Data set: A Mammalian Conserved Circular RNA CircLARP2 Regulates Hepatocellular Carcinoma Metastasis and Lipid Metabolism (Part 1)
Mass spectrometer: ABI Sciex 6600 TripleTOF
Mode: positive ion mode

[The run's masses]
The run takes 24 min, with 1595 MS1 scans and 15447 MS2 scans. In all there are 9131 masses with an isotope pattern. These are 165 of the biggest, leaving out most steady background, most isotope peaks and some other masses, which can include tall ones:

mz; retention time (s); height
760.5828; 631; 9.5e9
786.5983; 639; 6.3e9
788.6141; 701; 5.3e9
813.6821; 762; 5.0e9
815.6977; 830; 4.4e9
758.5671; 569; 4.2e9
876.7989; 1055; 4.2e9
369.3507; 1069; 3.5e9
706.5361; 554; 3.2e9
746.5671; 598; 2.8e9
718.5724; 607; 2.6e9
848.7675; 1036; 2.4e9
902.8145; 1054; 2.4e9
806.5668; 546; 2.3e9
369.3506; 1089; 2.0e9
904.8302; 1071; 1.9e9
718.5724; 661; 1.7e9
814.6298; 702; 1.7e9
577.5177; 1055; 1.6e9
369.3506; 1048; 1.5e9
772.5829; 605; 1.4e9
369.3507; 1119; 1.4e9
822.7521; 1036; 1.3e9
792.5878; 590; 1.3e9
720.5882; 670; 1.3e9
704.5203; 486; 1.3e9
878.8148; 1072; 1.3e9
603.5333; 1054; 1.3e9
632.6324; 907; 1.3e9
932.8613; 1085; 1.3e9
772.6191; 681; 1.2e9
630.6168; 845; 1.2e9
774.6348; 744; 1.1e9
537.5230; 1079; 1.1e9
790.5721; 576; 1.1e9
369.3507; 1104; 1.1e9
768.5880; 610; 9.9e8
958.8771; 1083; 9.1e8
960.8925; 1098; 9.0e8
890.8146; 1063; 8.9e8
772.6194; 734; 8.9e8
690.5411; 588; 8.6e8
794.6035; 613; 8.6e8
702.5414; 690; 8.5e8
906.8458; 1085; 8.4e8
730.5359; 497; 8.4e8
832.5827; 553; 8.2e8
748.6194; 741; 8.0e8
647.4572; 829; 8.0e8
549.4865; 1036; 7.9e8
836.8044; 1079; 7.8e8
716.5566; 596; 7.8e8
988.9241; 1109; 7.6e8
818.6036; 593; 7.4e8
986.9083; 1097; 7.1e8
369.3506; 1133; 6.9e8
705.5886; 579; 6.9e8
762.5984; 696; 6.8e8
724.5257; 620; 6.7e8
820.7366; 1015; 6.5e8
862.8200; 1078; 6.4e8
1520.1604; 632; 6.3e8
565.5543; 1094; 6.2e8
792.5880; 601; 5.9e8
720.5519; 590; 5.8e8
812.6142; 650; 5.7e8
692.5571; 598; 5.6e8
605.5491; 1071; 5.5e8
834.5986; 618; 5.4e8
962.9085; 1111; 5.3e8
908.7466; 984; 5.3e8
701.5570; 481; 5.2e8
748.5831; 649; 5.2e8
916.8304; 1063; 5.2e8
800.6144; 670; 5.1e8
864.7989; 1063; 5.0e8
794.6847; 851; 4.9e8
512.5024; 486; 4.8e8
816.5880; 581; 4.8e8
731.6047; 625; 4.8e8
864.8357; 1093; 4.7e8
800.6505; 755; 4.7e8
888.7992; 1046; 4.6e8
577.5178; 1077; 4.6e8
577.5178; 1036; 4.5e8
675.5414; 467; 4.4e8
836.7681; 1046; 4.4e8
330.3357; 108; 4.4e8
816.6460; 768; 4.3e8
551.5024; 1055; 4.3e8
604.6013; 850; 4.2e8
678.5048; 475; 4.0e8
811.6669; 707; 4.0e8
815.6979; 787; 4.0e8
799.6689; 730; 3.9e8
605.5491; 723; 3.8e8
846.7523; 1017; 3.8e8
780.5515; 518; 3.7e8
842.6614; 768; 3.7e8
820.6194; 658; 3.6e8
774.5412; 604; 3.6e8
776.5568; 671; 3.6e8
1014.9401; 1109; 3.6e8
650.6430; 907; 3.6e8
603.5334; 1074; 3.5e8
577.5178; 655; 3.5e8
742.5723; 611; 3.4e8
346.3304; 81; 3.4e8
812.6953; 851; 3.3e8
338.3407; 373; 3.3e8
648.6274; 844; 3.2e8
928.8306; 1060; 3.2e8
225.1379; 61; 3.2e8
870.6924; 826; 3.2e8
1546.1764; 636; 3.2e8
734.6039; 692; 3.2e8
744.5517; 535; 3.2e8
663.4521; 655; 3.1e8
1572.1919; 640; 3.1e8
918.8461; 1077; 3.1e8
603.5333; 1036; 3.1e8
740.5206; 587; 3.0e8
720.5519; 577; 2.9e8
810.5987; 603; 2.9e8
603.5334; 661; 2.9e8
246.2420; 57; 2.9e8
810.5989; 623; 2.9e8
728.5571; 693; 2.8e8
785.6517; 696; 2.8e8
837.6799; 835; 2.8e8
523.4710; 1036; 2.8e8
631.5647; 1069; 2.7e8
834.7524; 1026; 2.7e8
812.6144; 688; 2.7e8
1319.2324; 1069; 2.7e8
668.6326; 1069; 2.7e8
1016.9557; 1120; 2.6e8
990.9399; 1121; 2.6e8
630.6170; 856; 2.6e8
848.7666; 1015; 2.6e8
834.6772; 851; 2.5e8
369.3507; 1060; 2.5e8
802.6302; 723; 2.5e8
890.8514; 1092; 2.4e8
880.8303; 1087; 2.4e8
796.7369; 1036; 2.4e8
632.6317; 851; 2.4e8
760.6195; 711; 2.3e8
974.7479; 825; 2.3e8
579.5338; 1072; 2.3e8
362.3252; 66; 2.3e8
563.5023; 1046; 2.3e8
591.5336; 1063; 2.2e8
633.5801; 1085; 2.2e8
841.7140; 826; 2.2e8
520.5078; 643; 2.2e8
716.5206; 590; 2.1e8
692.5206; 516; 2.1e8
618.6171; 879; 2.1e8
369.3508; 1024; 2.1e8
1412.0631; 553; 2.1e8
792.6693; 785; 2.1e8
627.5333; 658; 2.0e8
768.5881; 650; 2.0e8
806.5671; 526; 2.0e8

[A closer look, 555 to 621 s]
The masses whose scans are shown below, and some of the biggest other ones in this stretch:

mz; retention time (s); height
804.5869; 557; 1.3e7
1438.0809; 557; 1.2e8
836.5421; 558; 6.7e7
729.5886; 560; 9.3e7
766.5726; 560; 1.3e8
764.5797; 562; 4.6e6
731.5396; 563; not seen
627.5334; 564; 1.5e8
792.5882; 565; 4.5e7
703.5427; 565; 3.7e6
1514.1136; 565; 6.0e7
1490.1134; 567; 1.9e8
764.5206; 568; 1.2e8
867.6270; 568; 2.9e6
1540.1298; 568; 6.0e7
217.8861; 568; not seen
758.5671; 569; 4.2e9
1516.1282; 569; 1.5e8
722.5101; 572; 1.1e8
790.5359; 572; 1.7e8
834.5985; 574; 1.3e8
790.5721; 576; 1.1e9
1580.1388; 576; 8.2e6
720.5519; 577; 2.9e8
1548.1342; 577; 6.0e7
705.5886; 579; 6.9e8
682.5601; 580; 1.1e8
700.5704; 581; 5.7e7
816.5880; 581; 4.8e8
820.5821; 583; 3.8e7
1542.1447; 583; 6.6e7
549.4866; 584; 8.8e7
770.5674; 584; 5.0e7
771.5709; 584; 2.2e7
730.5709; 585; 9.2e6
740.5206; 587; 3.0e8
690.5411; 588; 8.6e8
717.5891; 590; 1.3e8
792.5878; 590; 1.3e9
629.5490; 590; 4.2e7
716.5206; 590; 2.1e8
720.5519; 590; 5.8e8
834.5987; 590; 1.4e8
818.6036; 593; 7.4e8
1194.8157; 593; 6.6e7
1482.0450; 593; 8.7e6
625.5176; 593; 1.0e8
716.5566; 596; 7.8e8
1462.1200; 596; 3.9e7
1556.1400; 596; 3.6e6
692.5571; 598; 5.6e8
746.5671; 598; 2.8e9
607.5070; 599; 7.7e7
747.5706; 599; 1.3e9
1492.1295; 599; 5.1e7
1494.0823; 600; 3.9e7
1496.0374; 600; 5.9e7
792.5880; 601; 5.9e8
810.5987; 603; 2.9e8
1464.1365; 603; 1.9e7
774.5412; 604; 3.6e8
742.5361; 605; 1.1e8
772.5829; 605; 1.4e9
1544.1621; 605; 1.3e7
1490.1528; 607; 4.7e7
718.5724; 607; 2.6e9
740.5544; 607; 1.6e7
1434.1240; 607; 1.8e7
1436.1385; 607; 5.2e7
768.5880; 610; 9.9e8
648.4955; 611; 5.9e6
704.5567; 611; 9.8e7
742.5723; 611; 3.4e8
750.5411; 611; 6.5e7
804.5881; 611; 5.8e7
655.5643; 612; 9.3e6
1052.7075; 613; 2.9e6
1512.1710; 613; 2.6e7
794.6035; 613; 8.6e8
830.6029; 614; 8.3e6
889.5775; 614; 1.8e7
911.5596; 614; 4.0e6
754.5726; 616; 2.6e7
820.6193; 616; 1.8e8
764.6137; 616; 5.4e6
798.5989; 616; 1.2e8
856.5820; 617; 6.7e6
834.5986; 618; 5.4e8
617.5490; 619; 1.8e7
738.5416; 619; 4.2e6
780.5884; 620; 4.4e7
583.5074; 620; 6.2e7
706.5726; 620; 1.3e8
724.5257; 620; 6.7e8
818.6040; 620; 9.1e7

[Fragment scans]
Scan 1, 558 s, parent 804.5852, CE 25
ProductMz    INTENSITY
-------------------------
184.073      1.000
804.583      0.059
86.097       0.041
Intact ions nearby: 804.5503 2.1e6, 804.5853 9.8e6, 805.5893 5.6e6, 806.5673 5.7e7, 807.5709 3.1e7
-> Best ion formula, uncertain: C47H83NO7P+. A better scan would help confirm this. (p = 0.78).
Annotated peaks: 804.583 C47H83NO7P+ precursor | 184.073 C5H15NO4P+ | 86.097 C5H12N+

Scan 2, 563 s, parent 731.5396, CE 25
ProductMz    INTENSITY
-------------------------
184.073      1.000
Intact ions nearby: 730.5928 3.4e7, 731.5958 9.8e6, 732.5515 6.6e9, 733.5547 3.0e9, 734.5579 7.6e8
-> Ion formula C40H77NO8P+; adduct and structure open. (p = 0.96) Class: Glycerophospholipids. What was isolated is the M+1 isotope of that ion.

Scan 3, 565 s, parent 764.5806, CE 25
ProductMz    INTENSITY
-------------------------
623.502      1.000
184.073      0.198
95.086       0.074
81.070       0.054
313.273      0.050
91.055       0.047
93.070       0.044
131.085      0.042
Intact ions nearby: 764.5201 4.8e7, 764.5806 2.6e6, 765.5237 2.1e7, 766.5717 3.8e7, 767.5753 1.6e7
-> Small ions: 95.086 C7H11+, 81.070 C6H9+. No formula scored well. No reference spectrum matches. The spectrum may be mixed.

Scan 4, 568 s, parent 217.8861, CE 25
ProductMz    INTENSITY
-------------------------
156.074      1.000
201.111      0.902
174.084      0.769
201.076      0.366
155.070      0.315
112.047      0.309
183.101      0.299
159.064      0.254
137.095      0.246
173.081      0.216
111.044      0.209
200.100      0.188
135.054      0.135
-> No formula scored well. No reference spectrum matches.

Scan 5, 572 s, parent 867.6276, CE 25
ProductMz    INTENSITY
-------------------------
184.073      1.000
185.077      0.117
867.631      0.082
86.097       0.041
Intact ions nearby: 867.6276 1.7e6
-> Best ion formula, uncertain: C49H89NO9P+.

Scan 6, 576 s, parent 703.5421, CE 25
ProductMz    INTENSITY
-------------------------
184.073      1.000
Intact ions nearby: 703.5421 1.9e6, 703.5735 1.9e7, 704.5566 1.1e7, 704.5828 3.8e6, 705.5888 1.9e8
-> Best ion formula, uncertain: C39H77NO7P+. The spectrum may be mixed.

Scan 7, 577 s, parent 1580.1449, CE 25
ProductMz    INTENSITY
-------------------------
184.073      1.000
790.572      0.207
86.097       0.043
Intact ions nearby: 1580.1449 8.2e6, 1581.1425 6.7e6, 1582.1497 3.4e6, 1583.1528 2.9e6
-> A weak lead: PC O-38:7, C46H80NO7P, [2M+H]+. Another ion of the same compound would help confirm this. (p = 0.62).
Annotated peaks: 184.073 C5H15NO4P+ | 86.097 C5H12N+

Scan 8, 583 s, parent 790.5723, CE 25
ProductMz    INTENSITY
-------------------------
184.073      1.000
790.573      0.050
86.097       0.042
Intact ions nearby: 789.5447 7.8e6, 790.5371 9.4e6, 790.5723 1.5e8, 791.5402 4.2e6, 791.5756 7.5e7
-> Elutes with scan 7, and together they fit one molecule, C46H80NO7P, as [2M+H]+ there and [M+H]+ here. Lipid PC O-38:7 (C46H80NO7P, [M+H]+); chains and positions are not fixed. (p = 0.92).
Annotated peaks: 790.573 C46H81NO7P+ precursor | 184.073 C5H15NO4P+ | 86.097 C5H12N+

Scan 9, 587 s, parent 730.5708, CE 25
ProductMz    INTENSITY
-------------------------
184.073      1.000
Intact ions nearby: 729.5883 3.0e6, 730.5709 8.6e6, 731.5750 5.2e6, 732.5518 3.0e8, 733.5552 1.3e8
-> Best ion formula, uncertain: C41H81NO7P+.
Annotated peaks: 184.073 C5H15NO4P+

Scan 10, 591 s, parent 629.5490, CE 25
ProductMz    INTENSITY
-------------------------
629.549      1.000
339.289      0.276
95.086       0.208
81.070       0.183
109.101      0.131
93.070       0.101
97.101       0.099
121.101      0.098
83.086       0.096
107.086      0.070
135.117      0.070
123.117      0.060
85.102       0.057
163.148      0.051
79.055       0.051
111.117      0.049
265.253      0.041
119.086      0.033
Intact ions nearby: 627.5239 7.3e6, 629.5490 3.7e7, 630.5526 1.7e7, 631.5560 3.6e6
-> Ion formula C41H73O4+; adduct and structure open. (p = 0.99). Class: Glycerolipids.
Annotated peaks: 629.549 C41H73O4+ precursor | 339.289 C21H39O3+ | 265.253 C18H33O+ | 163.148 C12H19+ | 135.117 C10H15+ | 123.117 C9H15+ | 121.101 C9H13+ | 119.086 C9H11+ | 111.117 C8H15+ | 109.101 C8H13+ | 107.086 C8H11+ | 97.101 C7H13+ | 95.086 C7H11+ | 93.070 C7H9+ | 85.102 C6H13+ | 83.086 C6H11+ | 81.070 C6H9+ | 79.055 C6H7+

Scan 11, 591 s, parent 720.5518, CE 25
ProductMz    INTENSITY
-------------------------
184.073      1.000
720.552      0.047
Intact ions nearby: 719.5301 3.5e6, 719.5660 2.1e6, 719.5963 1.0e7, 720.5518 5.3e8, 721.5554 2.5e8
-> Ion formula C39H79NO8P+; adduct and structure open. (p = 1.00). Class: Glycerophospholipids.
Annotated peaks: 720.552 C39H79NO8P+ precursor | 184.073 C5H15NO4P+

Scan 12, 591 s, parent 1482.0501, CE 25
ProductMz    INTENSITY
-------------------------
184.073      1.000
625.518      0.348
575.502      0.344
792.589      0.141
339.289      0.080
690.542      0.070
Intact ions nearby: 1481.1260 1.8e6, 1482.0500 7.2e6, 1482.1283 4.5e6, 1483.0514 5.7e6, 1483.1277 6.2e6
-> Probably PC 32:2, C40H76NO8P, as [2M+Na]+. Another ion of the same compound would help confirm this. (p = 0.79).
Annotated peaks: 339.289 C21H39O3+

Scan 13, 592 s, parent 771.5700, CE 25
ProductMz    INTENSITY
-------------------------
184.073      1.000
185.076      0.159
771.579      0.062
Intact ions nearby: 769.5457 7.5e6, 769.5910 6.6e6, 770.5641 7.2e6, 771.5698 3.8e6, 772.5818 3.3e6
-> Ion formula C43H81NO8P+; adduct and structure open. (p = 0.97) Class: Glycerophospholipids. What was isolated is the M+1 isotope of that ion.

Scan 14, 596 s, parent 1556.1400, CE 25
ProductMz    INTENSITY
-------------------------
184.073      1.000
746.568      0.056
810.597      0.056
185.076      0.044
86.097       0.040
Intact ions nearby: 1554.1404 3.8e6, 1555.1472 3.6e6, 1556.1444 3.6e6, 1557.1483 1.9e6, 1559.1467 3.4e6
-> Best ion formula, uncertain: C90H161N2O14P2+.
Annotated peaks: 184.073 C5H15NO4P+ | 86.097 C5H12N+

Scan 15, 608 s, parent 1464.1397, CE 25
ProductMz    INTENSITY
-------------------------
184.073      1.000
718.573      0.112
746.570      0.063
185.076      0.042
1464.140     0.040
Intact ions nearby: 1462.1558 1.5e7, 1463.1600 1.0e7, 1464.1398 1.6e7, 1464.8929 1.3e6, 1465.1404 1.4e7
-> A weak lead: SM 34:0;O3, C39H81N2O7P, [2M+Na]+. Another ion of the same compound would help confirm this. (p = 0.52)

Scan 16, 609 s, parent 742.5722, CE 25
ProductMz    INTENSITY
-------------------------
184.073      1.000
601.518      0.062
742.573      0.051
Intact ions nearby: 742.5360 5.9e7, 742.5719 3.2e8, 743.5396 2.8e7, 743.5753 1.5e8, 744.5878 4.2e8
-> C42H81NO7P+; most likely C42H80NO7P as [M+H]+. No structure assigned. (p = 0.83). Class: Glycerophospholipids.
Annotated peaks: 742.573 C42H81NO7P+ precursor | 601.518 C39H69O4+ | 184.073 C5H15NO4P+

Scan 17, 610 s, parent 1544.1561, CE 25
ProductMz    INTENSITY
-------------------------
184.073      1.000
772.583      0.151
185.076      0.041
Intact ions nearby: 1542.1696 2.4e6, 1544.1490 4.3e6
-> Best ion formula, uncertain: C86H165N2O16P2+.
Annotated peaks: 184.073 C5H15NO4P+

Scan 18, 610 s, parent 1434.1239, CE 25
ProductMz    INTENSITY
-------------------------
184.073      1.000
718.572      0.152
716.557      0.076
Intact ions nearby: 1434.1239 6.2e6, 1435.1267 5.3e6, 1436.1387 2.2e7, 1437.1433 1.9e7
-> Probably PC O-31:0, C39H80NO7P, as [2M+Na]+. Another ion of the same compound would help confirm this. (p = 0.79)

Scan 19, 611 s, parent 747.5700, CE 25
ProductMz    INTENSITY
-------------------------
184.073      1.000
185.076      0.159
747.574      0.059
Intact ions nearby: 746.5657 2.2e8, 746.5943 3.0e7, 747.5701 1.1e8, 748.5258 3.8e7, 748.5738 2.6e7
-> Probably PC 33:1, C41H80NO8P, as [M+H]+. What was isolated is the M+1 isotope of that ion. (p = 0.86)

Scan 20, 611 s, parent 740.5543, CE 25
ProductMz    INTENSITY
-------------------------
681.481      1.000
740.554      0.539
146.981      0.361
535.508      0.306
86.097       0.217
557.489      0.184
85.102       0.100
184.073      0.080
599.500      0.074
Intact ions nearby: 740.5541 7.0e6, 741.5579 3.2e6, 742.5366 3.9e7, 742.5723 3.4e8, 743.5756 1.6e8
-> A weak lead: PC O-32:1, C40H80NO7P, [M+Na]+. (p = 0.54).
Annotated peaks: 740.554 C40H80NNaO7P+ precursor | 681.481 C37H71NaO7P+ (C3H9N lost) | 146.981 C2H5NaO4P+ | 86.097 C5H12N+ | 85.102 C6H13+

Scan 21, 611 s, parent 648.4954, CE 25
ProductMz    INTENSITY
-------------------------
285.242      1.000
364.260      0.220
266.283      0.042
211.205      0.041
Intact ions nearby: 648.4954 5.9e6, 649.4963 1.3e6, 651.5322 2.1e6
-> A weak lead: PE O-30:1, C35H70NO7P, [M+H]+. (p = 0.62).
Annotated peaks: 364.260 C18H39NO4P+ | 285.242 C17H33O3+ | 211.205 C14H27O+

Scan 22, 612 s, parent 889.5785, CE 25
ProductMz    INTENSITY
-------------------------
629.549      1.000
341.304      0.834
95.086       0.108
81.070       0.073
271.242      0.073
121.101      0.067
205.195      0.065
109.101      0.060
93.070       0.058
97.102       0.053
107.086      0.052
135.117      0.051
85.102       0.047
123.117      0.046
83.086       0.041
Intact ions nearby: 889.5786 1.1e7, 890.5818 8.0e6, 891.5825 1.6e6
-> A weak lead: PI 38:3, C47H85O13P, [M+H]+. (p = 0.52).
Annotated peaks: 629.549 C41H73O4+ | 341.304 C21H41O3+ | 271.242 C20H31+ | 205.195 C15H25+ | 135.117 C10H15+ | 123.117 C9H15+ | 121.101 C9H13+ | 109.101 C8H13+ | 107.086 C8H11+ | 97.102 C7H13+ | 95.086 C7H11+ | 93.070 C7H9+ | 85.102 C6H13+ | 83.086 C6H11+ | 81.070 C6H9+

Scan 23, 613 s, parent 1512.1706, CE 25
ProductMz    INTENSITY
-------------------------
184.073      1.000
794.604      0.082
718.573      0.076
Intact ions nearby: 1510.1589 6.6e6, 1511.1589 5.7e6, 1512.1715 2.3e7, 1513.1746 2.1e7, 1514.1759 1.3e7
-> Best ion formula, uncertain: C86H165N2O14P2+.
Annotated peaks: 184.073 C5H15NO4P+

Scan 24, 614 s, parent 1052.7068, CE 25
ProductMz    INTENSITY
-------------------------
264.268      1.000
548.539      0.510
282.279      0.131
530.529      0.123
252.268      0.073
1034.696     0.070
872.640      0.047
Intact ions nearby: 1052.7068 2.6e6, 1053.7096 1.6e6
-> C54H102NO18+; most likely C54H101NO18 as [M+H]+. No structure assigned. (p = 0.98). Class: Sphingolipids.
Annotated peaks: 282.279 C18H36NO+ | 264.268 C18H34N+ | 252.268 C17H34N+
Ranked candidates for C54H101NO18 [M+H]+: CCCCCCCCCCCCCC=CC(O)C(COC1OC(CO)C(OC2OC(CO)C(OC3OC(CO)C(O)C(O)C3O)C(O)C2O)C(O)C1O)NC(=O)CCCCCCCCCCCCCCCCC, p=9% | iGb3Cer d18:1/18:0, CCCCCCCCCCCCCC=CC(O)C(COC1OC(CO)C(OC2OC(CO)C(O)C(OC3OC(CO)C(O)C(O)C3O)C2O)C(O)C1O)NC(=O)CCCCCCCCCCCCCCCCC, p=6% | none of these, p=85%

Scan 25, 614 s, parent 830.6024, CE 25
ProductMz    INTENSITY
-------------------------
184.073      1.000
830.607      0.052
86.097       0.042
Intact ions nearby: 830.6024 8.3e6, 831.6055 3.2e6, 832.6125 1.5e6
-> Best ion formula, uncertain: C49H85NO7P+.
Annotated peaks: 830.607 C49H85NO7P+ precursor | 184.073 C5H15NO4P+ | 86.097 C5H12N+

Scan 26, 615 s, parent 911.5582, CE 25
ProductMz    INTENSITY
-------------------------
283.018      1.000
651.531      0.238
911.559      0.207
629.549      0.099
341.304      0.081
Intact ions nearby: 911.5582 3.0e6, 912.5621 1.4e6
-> Appears at about the same time as scan 22, and the two masses fit one molecule, C47H85O13P, as [M+H]+ there and [M+Na]+ here. Lipid PI 38:3 (C47H85O13P, [M+Na]+); chains and positions are not fixed. (p = 0.96).
Annotated peaks: 911.559 C47H85NaO13P+ precursor | 341.304 C21H41O3+ | 283.018 C6H13NaO9P+

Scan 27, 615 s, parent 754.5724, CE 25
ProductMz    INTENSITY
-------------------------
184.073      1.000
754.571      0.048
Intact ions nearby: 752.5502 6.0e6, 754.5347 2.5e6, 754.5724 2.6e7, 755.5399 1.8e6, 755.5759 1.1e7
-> Best ion formula, uncertain: C43H81NO7P+.
Annotated peaks: 754.571 C43H81NO7P+ precursor | 184.073 C5H15NO4P+

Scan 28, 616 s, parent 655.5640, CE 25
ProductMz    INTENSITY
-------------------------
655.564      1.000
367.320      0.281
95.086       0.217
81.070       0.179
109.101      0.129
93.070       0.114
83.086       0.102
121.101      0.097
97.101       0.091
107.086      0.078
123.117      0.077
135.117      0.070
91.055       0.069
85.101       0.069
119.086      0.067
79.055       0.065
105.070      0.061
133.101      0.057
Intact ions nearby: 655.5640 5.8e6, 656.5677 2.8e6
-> C43H75O4+; most likely C43H76O5 as [M+H-H2O]+. No structure assigned. (p = 0.86).
Annotated peaks: 655.564 C43H75O4+ precursor | 367.320 C23H43O3+ | 135.117 C10H15+ | 133.101 C10H13+ | 123.117 C9H15+ | 121.101 C9H13+ | 119.086 C9H11+ | 109.101 C8H13+ | 107.086 C8H11+ | 105.070 C8H9+ | 97.101 C7H13+ | 95.086 C7H11+ | 93.070 C7H9+ | 91.055 C7H7+ | 85.101 C6H13+ | 83.086 C6H11+ | 81.070 C6H9+ | 79.055 C6H7+

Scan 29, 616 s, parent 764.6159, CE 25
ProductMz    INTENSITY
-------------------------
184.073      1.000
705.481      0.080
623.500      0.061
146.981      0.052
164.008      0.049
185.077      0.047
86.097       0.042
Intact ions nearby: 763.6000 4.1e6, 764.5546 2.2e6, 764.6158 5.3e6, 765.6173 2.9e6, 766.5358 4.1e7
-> Best ion formula, uncertain: C42H87NO8P+. (p = 0.58).
Annotated peaks: 623.500 C34H72O7P+ | 184.073 C5H15NO4P+ | 86.097 C5H12N+

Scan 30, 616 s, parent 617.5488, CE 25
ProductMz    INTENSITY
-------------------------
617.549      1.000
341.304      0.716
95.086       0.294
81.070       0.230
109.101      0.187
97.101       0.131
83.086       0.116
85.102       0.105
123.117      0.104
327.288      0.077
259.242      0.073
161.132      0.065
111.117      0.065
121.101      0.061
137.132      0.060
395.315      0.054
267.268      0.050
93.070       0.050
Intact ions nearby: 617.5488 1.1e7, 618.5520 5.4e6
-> Best ion formula, uncertain: C40H73O4+.
Annotated peaks: 617.549 C40H73O4+ precursor | 395.315 C24H43O4+ | 341.304 C21H41O3+ | 267.268 C18H35O+ | 259.242 C19H31+ | 161.132 C12H17+ | 137.132 C10H17+ | 123.117 C9H15+ | 121.101 C9H13+ | 111.117 C8H15+ | 109.101 C8H13+ | 97.101 C7H13+ | 95.086 C7H11+ | 93.070 C7H9+ | 85.102 C6H13+ | 83.086 C6H11+ | 81.070 C6H9+

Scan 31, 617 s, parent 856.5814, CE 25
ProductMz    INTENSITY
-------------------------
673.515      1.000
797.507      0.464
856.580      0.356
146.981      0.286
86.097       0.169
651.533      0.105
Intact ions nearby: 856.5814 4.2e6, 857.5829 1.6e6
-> A weak lead: PC 40:6, C48H84NO8P, [M+Na]+. (p = 0.61).
Annotated peaks: 856.580 C48H84NNaO8P+ precursor | 797.507 C45H75NaO8P+ (C3H9N lost) | 146.981 C2H5NaO4P+ | 86.097 C5H12N+

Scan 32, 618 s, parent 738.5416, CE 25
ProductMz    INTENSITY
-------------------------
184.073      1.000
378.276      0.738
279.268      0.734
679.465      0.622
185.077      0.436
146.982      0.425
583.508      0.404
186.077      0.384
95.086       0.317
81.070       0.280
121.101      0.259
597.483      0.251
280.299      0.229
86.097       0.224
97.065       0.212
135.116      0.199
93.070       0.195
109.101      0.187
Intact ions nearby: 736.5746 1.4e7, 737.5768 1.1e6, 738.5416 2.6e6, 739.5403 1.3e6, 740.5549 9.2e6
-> Ion formula C42H77NO7P+; adduct and structure open. (p = 0.96). Class: Glycerophospholipids. A better scan would help confirm this.
Annotated peaks: 583.508 C39H67O3+ | 378.276 C19H41NO4P+ | 280.299 C19H38N+ | 279.268 C19H35O+ | 184.073 C5H15NO4P+ | 135.116 C10H15+ | 121.101 C9H13+ | 109.101 C8H13+ | 97.065 C6H9O+ | 95.086 C7H11+ | 93.070 C7H9+ | 86.097 C5H12N+ | 81.070 C6H9+

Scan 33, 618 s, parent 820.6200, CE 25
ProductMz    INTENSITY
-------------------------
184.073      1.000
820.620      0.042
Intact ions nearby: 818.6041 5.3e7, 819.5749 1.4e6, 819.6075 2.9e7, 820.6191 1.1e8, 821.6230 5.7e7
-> C48H87NO7P+; most likely C48H86NO7P as [M+H]+. No structure assigned. (p = 0.85). Class: Glycerophospholipids.
Annotated peaks: 820.620 C48H87NO7P+ precursor | 184.073 C5H15NO4P+

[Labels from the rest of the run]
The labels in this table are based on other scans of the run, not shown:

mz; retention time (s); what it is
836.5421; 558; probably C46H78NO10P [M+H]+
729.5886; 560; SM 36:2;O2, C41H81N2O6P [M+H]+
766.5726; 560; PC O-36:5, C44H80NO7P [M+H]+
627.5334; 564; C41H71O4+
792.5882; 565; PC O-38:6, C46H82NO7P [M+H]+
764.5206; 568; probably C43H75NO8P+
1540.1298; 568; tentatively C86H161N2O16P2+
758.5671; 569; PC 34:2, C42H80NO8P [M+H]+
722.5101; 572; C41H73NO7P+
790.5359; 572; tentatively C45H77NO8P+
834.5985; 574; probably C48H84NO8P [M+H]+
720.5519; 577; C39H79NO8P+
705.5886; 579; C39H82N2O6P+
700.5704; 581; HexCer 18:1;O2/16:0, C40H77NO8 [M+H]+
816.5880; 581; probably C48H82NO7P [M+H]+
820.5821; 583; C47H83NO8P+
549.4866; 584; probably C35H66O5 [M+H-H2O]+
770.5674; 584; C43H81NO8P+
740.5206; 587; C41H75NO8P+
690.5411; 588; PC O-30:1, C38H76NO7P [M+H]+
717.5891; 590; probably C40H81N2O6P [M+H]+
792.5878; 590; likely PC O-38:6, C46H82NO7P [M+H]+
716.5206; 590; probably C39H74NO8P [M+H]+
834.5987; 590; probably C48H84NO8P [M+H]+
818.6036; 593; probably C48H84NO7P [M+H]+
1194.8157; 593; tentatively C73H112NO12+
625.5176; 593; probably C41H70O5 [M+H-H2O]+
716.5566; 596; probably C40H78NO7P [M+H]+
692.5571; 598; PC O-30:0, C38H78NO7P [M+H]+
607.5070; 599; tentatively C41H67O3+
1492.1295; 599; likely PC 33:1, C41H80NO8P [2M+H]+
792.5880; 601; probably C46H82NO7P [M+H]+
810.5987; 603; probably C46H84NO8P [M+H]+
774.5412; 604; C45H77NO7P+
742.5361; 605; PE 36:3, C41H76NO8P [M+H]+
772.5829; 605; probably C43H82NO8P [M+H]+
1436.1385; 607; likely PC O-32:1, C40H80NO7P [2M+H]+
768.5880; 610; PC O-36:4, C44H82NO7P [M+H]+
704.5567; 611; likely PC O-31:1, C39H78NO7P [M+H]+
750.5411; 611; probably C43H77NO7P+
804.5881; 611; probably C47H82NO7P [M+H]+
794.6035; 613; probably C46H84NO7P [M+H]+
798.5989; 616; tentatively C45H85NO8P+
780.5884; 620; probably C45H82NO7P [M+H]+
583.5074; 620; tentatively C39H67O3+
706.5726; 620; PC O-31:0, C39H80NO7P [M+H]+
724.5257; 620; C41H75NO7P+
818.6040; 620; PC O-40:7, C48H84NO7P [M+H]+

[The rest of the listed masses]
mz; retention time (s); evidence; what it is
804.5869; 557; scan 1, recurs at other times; tentatively C47H83NO7P+ (perhaps background, or a peak's tail)
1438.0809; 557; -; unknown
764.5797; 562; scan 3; unknown
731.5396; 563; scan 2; perhaps an isotope peak of C40H77NO8P+ (not in the survey scan, so doubtful)
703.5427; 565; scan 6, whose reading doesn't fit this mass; unknown
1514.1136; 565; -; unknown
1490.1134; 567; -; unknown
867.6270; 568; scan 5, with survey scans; probably an isotope peak of 866.6253
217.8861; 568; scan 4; unknown
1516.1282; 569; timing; probably [2M+H]+ of the molecule that gives 758.5671 (PC 34:2)
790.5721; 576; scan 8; PC O-38:7, C46H80NO7P [M+H]+
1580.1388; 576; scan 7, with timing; probably [2M+H]+ of the molecule that gives 790.5721 (PC O-38:7)
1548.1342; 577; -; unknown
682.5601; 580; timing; probably [M+H-H2O]+ of the molecule that gives 700.5704 (HexCer 18:1;O2/16:0)
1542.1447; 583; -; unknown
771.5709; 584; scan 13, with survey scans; probably an isotope peak of 770.5674
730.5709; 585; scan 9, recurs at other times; tentatively C41H81NO7P+ (perhaps background, or a peak's tail)
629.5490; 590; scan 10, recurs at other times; C41H73O4+ (perhaps background, or a peak's tail)
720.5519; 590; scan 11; C39H79NO8P+
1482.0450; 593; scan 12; likely PC 32:2, C40H76NO8P [2M+Na]+
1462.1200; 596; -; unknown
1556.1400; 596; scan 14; tentatively C90H161N2O14P2+
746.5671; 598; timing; probably [M+H]+ of the molecule that gives 1492.1295 (likely PC 33:1)
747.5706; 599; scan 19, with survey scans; probably an isotope peak of 746.5671
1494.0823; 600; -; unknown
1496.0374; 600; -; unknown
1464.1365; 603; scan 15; tentatively SM 34:0;O3, C39H81N2O7P [2M+Na]+
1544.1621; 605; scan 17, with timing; probably [2M+H]+ of the molecule that gives 772.5829 (C43H82NO8P)
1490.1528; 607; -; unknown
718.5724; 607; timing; probably [M+H]+ of the molecule that gives 1436.1385 (likely PC O-32:1)
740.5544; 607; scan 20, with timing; probably [M+Na]+ of the molecule that gives 1436.1385 (likely PC O-32:1)
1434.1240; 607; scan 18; likely PC O-31:0, C39H80NO7P [2M+Na]+
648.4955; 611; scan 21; tentatively PE O-30:1, C35H70NO7P [M+H]+
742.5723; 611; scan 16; probably C42H80NO7P [M+H]+
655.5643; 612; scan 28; probably C43H76O5 [M+H-H2O]+
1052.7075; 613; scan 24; probably C54H101NO18 [M+H]+
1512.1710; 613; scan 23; tentatively C86H165N2O14P2+
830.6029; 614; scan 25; tentatively C49H85NO7P+
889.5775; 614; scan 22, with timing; probably [M+H]+ of the molecule that gives 911.5596 (PI 38:3)
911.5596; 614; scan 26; PI 38:3, C47H85O13P [M+Na]+
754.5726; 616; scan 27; tentatively C43H81NO7P+
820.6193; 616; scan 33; probably C48H86NO7P [M+H]+
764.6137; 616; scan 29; tentatively C42H87NO8P+
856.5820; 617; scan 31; tentatively PC 40:6, C48H84NO8P [M+Na]+
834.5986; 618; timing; probably [M+H]+ of the molecule that gives 856.5820 (tentatively PC 40:6)
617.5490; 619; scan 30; tentatively C40H73O4+
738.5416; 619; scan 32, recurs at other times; probably C42H77NO7P+ (perhaps background, or a peak's tail)

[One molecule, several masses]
- At 569 s, 2 masses probably come from one molecule, PC 34:2 (C42H80NO8P): 758.5671 [M+H]+ and 1516.1282 [2M+H]+.
- At 576 s, 2 masses probably come from one molecule, PC O-38:7 (C46H80NO7P): 790.5721 [M+H]+ and 1580.1388 [2M+H]+.
- At 581 s, 2 masses probably come from one molecule, HexCer 18:1;O2/16:0 (C40H77NO8): 700.5704 [M+H]+ and 682.5601 [M+H-H2O]+.
- At 599 s, 2 masses probably come from one molecule, likely PC 33:1 (C41H80NO8P): 1492.1295 [2M+H]+ and 746.5671 [M+H]+.
- At 605 s, 2 masses probably come from one molecule, C43H82NO8P: 772.5829 [M+H]+ and 1544.1621 [2M+H]+.
- At 607 s, 3 masses probably come from one molecule, likely PC O-32:1 (C40H80NO7P): 1436.1385 [2M+H]+, 718.5724 [M+H]+ and 740.5544 [M+Na]+.
- At 614 s, 2 masses probably come from one molecule, PI 38:3 (C47H85O13P): 911.5596 [M+Na]+ and 889.5775 [M+H]+.
- At 617 s, 2 masses probably come from one molecule, tentatively PC 40:6 (C48H84NO8P): 856.5820 [M+Na]+ and 834.5986 [M+H]+.